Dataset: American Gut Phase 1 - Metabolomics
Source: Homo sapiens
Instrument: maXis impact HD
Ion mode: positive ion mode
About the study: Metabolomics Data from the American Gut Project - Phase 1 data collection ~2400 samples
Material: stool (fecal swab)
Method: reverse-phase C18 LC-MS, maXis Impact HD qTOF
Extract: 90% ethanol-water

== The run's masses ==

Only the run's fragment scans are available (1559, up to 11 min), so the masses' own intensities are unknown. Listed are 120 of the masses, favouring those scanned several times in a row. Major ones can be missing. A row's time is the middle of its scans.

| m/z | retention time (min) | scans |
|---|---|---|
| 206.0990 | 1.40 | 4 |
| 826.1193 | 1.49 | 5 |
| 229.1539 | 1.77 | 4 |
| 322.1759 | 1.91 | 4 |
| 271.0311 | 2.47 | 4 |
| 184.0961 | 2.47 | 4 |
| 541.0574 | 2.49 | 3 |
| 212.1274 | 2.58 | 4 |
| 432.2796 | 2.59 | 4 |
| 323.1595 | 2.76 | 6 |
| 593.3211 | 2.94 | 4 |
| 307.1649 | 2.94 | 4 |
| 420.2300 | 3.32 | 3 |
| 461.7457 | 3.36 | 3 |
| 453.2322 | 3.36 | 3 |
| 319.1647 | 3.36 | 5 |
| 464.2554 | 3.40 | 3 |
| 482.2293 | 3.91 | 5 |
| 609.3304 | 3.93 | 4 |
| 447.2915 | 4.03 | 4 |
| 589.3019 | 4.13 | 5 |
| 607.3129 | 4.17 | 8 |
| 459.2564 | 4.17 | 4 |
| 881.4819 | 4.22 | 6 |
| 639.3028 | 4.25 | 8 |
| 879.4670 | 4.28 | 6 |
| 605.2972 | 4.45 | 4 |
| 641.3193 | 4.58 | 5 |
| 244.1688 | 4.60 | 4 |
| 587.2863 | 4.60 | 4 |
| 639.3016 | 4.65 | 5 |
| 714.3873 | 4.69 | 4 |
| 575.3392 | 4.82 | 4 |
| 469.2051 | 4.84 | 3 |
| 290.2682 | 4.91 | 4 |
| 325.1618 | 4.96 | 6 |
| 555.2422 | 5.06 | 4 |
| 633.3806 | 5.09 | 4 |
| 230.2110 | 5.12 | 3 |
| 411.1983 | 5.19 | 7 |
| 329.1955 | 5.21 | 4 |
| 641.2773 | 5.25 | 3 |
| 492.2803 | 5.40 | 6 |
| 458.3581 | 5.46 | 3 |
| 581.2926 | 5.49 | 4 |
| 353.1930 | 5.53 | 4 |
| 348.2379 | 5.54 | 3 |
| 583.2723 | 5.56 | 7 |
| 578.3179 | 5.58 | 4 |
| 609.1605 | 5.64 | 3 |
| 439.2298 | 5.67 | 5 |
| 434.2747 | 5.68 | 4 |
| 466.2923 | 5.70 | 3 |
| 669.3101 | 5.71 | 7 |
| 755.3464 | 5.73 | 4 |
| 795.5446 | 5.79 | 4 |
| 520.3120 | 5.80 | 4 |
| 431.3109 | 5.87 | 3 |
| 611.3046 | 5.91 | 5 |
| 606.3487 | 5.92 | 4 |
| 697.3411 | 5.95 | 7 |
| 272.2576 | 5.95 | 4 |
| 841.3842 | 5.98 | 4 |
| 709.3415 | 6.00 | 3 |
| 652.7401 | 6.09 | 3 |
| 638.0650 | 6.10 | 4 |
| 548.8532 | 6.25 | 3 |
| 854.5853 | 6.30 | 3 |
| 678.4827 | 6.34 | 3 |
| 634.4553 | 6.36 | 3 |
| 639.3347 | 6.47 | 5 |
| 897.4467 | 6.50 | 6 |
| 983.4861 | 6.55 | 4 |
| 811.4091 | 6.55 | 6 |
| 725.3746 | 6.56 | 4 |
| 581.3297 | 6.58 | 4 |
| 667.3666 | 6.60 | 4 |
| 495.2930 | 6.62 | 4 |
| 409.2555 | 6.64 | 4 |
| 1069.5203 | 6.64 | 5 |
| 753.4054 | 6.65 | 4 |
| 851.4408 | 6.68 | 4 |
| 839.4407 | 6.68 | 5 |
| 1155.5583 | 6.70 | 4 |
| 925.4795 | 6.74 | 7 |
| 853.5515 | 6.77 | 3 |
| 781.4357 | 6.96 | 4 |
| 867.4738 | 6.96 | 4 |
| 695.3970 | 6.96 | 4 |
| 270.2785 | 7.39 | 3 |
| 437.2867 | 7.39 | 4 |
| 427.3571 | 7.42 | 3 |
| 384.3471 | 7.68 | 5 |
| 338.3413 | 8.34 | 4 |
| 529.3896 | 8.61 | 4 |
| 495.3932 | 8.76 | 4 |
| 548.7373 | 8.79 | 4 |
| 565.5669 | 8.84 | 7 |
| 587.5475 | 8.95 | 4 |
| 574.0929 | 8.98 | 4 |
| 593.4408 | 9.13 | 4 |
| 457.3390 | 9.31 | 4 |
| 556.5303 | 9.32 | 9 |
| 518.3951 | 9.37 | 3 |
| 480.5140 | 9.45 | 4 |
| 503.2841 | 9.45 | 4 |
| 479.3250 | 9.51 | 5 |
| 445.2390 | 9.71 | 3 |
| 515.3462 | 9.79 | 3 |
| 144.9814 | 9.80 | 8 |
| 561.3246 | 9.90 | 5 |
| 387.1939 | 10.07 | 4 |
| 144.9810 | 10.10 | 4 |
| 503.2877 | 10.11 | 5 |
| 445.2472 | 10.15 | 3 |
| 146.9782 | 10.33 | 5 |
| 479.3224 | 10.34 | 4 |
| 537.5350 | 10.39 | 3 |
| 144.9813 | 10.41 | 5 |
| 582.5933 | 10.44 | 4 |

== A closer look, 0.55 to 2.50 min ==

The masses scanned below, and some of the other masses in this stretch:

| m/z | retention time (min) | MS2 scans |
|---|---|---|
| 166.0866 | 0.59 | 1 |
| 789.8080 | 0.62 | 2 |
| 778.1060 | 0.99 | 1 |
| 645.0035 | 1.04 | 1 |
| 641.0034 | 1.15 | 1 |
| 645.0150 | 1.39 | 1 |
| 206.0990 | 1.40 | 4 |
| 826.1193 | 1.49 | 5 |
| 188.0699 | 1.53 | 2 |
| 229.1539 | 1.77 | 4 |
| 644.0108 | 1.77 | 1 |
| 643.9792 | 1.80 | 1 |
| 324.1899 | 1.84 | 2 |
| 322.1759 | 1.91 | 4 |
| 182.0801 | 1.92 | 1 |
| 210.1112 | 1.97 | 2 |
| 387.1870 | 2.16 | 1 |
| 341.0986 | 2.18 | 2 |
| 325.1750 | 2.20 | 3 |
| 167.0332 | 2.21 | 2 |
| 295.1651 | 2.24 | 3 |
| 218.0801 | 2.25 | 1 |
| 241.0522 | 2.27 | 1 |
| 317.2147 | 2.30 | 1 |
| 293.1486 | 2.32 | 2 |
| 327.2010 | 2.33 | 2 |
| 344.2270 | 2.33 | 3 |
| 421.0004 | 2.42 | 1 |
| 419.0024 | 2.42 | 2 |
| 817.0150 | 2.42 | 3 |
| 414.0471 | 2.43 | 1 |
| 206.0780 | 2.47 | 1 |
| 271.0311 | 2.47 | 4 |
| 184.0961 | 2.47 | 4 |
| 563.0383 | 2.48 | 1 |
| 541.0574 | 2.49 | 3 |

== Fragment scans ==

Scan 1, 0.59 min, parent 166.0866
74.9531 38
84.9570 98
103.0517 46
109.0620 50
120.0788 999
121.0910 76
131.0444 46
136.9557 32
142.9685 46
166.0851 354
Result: Best ion formula, uncertain: C9H12NO2+. This scan alone may not settle the call.

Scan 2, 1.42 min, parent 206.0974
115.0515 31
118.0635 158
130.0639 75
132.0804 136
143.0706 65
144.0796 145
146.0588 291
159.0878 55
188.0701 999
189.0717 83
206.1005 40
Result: Best ion formula, uncertain: C15H12N+. May be an in-source fragment. Much of the strong signal is not assigned to this ion.

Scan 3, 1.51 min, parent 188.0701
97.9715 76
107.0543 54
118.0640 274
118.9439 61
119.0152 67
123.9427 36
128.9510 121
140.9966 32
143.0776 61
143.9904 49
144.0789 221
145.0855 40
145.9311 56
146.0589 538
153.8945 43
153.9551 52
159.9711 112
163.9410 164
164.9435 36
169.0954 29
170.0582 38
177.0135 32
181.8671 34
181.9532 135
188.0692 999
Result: The ion is C11H10NO2+.

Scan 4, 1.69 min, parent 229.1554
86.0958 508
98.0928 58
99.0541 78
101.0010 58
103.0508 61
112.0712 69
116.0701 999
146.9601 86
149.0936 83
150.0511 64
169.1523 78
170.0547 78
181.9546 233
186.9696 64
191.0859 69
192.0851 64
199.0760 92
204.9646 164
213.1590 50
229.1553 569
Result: Best ion formula, uncertain: C11H21N2O3+.
Possible structures for C11H20N2O3 [M+H]+ (probability):
0.17 H-Ile-Pro-OH, CCC(C)C(N)C(=O)N1CCCC1C(=O)O
0.10 Leucylproline, CC(C)CC(N)C(=O)N1CCCC1C(=O)O
0.73 something else
Fragment ions:
229.1553 = precursor
116.0701 = C5H10NO2+
103.0508 = C3H7N2O2+
99.0541 = C4H7N2O+
86.0958 = C5H12N+

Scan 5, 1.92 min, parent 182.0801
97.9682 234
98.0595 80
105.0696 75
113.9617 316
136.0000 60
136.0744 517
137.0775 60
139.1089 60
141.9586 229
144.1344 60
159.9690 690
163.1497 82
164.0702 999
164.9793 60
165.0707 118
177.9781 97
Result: The ion is C9H12NO3+. This scan alone may not settle the call.

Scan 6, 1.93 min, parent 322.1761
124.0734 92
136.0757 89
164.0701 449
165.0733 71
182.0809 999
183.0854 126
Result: Best ion formula, uncertain: C16H24N3O4+.
Fragment ions:
182.0809 = C9H12NO3+
164.0701 = C9H10NO2+
136.0757 = C8H10NO+

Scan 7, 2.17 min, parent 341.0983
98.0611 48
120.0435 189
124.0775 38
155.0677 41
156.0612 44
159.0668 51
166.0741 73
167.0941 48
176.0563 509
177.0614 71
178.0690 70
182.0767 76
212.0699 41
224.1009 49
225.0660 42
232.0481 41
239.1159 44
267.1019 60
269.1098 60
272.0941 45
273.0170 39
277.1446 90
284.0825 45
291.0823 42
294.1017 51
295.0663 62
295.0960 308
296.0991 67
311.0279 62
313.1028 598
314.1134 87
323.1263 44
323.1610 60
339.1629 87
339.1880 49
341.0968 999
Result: Likely formula C15H12N6O4 ([M+H]+, ion C15H13N6O4+).
Possible structures for C15H12N6O4 [M+H]+ (probability):
0.38 Nc1nc2ncc(CN(C=O)c3ccc(C(=O)O)cc3)nc2c(=O)[nH]1
0.14 Nc1nc2ncc(CNc3ccc(C(=O)C(=O)O)cc3)nc2c(=O)[nH]1
0.48 something else
Fragment ions:
341.0968 = precursor
313.1028 = C14H13N6O3+
291.0823 = C11H11N6O4+
225.0660 = C13H9N2O2+
176.0563 = C7H6N5O+
159.0668 = C8H7N4+
120.0435 = C7H6NO+

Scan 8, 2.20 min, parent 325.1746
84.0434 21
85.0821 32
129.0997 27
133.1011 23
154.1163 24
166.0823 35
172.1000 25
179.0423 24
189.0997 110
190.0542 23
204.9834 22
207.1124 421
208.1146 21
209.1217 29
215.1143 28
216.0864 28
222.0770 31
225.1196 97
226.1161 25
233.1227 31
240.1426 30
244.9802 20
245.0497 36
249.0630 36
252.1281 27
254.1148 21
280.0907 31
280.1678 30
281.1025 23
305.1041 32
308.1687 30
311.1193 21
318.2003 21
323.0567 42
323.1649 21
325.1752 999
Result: Likely formula C16H24N2O5 ([M+H]+, ion C16H25N2O5+). This scan alone may not settle the call.
Fragment ions:
325.1752 = precursor
222.0770 = C11H12NO4+
216.0864 = C9H14NO5+
207.1124 = C11H15N2O2+
133.1011 = C10H13+
84.0434 = C4H6NO+

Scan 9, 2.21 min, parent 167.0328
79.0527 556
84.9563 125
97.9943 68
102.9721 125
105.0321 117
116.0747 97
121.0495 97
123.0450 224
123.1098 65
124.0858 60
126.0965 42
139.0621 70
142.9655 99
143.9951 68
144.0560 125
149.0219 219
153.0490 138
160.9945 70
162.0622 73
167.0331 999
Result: Best ion formula, uncertain: C8H7O4+. This scan alone may not settle the call.

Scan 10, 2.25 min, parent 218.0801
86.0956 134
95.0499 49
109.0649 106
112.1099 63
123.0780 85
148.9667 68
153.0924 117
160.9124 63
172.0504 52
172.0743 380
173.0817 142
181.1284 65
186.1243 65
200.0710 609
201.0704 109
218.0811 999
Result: Best ion formula, uncertain: C12H12NO3+. This scan alone may not settle the call.
Fragment ions:
218.0811 = precursor
200.0710 = C12H10NO2+
172.0743 = C11H10NO+
109.0649 = C7H9O+
95.0499 = C6H7O+

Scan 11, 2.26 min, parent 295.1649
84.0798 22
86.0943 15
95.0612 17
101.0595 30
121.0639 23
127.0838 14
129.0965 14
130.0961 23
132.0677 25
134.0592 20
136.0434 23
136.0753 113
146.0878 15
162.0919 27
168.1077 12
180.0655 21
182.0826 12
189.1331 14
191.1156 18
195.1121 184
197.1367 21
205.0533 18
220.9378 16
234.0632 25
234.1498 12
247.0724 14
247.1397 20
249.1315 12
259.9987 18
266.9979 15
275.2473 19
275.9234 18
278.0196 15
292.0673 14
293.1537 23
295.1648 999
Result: Likely formula C15H22N2O4 ([M+H]+, ion C15H23N2O4+).
Fragment ions:
295.1648 = precursor
234.1498 = C14H20NO2+
195.1121 = C10H15N2O2+
180.0655 = C9H10NO3+
162.0919 = C10H12NO+
136.0753 = C8H10NO+
134.0592 = C8H8NO+
132.0677 = C8H8N2+•
121.0639 = C8H9O+
101.0595 = C5H9O2+
84.0798 = C5H10N+

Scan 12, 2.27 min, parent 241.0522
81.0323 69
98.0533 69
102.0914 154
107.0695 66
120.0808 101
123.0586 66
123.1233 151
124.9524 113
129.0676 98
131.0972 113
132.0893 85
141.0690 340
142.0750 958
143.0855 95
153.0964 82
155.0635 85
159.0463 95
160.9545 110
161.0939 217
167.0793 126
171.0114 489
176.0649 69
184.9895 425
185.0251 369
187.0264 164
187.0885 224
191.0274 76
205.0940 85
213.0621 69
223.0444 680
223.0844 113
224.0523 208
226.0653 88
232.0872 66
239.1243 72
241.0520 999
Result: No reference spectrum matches. No formula scored well. Mass differences fit C4H8 to 184.9895. Low-mass fragments fit 143.0855 C11H11+.

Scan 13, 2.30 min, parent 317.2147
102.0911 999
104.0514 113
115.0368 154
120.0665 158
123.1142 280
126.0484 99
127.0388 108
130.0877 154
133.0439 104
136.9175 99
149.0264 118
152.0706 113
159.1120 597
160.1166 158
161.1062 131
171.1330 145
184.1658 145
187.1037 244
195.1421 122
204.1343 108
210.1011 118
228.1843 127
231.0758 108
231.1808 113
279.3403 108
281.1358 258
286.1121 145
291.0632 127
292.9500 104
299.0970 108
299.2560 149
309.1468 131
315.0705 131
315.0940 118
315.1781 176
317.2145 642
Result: The ion at 159.1120 would be the monomer if this is a proton-bound dimer. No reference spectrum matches. No formula scored well.

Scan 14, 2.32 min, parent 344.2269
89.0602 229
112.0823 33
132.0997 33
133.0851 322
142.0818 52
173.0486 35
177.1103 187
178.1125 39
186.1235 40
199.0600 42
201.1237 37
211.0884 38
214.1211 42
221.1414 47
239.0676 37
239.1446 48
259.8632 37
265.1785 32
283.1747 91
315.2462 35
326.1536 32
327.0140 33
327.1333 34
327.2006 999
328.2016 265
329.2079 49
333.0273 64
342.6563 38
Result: Likely heptaethylene glycol, OCCOCCOCCOCCOCCOCCOCCO (C14H30O8, [M+NH4]+). This scan alone may not settle the call.
Possible structures for C14H30O8 [M+NH4]+ (probability):
0.89 heptaethylene glycol, OCCOCCOCCOCCOCCOCCOCCO
0.11 something else
Fragment ions:
327.2006 = C14H31O8+
283.1747 = C12H27O7+
133.0851 = C6H13O3+
89.0602 = C4H9O2+

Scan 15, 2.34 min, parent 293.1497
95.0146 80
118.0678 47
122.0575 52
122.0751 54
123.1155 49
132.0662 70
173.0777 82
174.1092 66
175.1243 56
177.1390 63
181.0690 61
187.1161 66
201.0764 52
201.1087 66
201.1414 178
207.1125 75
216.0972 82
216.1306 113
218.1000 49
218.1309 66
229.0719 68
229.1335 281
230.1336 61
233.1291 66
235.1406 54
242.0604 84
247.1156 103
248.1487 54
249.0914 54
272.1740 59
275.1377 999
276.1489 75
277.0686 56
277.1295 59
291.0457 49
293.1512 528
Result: Best ion formula, uncertain: C15H21N2O4+.
Fragment ions:
293.1512 = precursor
275.1377 = C15H19N2O3+
233.1291 = C13H17N2O2+
229.1335 = C14H17N2O+
207.1125 = C11H15N2O2+
177.1390 = C11H17N2+
132.0662 = C5H10NO3+

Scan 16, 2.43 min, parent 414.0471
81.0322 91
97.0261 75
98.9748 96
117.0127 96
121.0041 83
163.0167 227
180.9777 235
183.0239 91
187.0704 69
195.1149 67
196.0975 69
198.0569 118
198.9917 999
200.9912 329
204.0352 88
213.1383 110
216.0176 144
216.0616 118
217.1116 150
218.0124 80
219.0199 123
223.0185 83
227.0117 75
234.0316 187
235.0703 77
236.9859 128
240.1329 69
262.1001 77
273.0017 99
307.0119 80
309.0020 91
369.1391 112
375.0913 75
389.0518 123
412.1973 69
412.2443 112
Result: Best ion formula, uncertain: C12H23Cl3NO8+.
Fragment ions:
236.9859 = C9H10Cl3N+•
219.0199 = C12H8ClO2+
218.0124 = C9H10Cl2NO+
216.0616 = C6H15ClNO5+
216.0176 = C6H12Cl2NO3+
198.9917 = C6H9Cl2O3+
196.0975 = C10H14NO3+
195.1149 = C9H20ClO2+
121.0041 = C4H6ClO2+

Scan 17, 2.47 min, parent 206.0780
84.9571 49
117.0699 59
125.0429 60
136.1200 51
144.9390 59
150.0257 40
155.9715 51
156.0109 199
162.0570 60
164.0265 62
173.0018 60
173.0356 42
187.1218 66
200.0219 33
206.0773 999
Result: The ion is C9H13NNaO3+. Another ion of the same compound would help confirm this.

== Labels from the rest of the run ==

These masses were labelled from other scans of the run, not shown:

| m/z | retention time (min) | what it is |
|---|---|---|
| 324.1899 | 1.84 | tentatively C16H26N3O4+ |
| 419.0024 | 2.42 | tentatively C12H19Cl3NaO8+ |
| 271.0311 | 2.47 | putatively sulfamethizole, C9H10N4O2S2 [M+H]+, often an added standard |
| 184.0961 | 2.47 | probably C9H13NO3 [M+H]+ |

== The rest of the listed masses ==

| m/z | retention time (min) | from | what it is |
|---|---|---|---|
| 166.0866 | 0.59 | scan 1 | tentatively C9H12NO2+ |
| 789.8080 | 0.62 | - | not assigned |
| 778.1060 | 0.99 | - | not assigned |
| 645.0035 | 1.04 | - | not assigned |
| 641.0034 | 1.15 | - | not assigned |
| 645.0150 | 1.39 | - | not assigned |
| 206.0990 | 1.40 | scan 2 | tentatively C15H12N+ (the spectrum may be mixed) |
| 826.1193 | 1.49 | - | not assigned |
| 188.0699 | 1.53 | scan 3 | probably C11H10NO2+ |
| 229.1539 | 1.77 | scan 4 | tentatively C11H21N2O3+ |
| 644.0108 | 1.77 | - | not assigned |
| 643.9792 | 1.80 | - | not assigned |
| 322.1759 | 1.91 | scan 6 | tentatively C16H24N3O4+ |
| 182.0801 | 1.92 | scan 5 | probably C9H12NO3+ |
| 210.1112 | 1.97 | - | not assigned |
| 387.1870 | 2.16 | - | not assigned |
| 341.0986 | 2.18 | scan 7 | probably C15H12N6O4 [M+H]+ |
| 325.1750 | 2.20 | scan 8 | probably C16H24N2O5 [M+H]+ |
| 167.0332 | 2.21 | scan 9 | tentatively C8H7O4+ |
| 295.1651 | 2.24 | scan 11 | probably C15H22N2O4 [M+H]+ |
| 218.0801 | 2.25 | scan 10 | tentatively C12H12NO3+ |
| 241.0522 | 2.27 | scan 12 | not assigned |
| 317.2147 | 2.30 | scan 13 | not assigned |
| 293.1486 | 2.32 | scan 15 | tentatively C15H21N2O4+ |
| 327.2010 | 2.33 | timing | probably [M+H]+ of the molecule that gives 344.2270 (likely heptaethylene glycol), usually a lab contaminant |
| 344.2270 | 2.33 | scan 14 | likely heptaethylene glycol, C14H30O8 [M+NH4]+, usually a lab contaminant |
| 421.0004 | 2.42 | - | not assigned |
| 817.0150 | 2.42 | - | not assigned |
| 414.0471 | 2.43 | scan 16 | tentatively C12H23Cl3NO8+ |
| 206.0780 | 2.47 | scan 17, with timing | probably [M+Na]+ of the molecule that gives 184.0961 (C9H13NO3) |
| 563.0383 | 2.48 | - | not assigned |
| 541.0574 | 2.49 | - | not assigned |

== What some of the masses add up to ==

- At 2.33 min, 2 masses probably come from one molecule, likely heptaethylene glycol (C14H30O8), usually a lab contaminant: 344.2270 [M+NH4]+ and 327.2010 [M+H]+.
- At 2.47 min, 2 masses probably come from one molecule, C9H13NO3: 184.0961 [M+H]+ and 206.0780 [M+Na]+.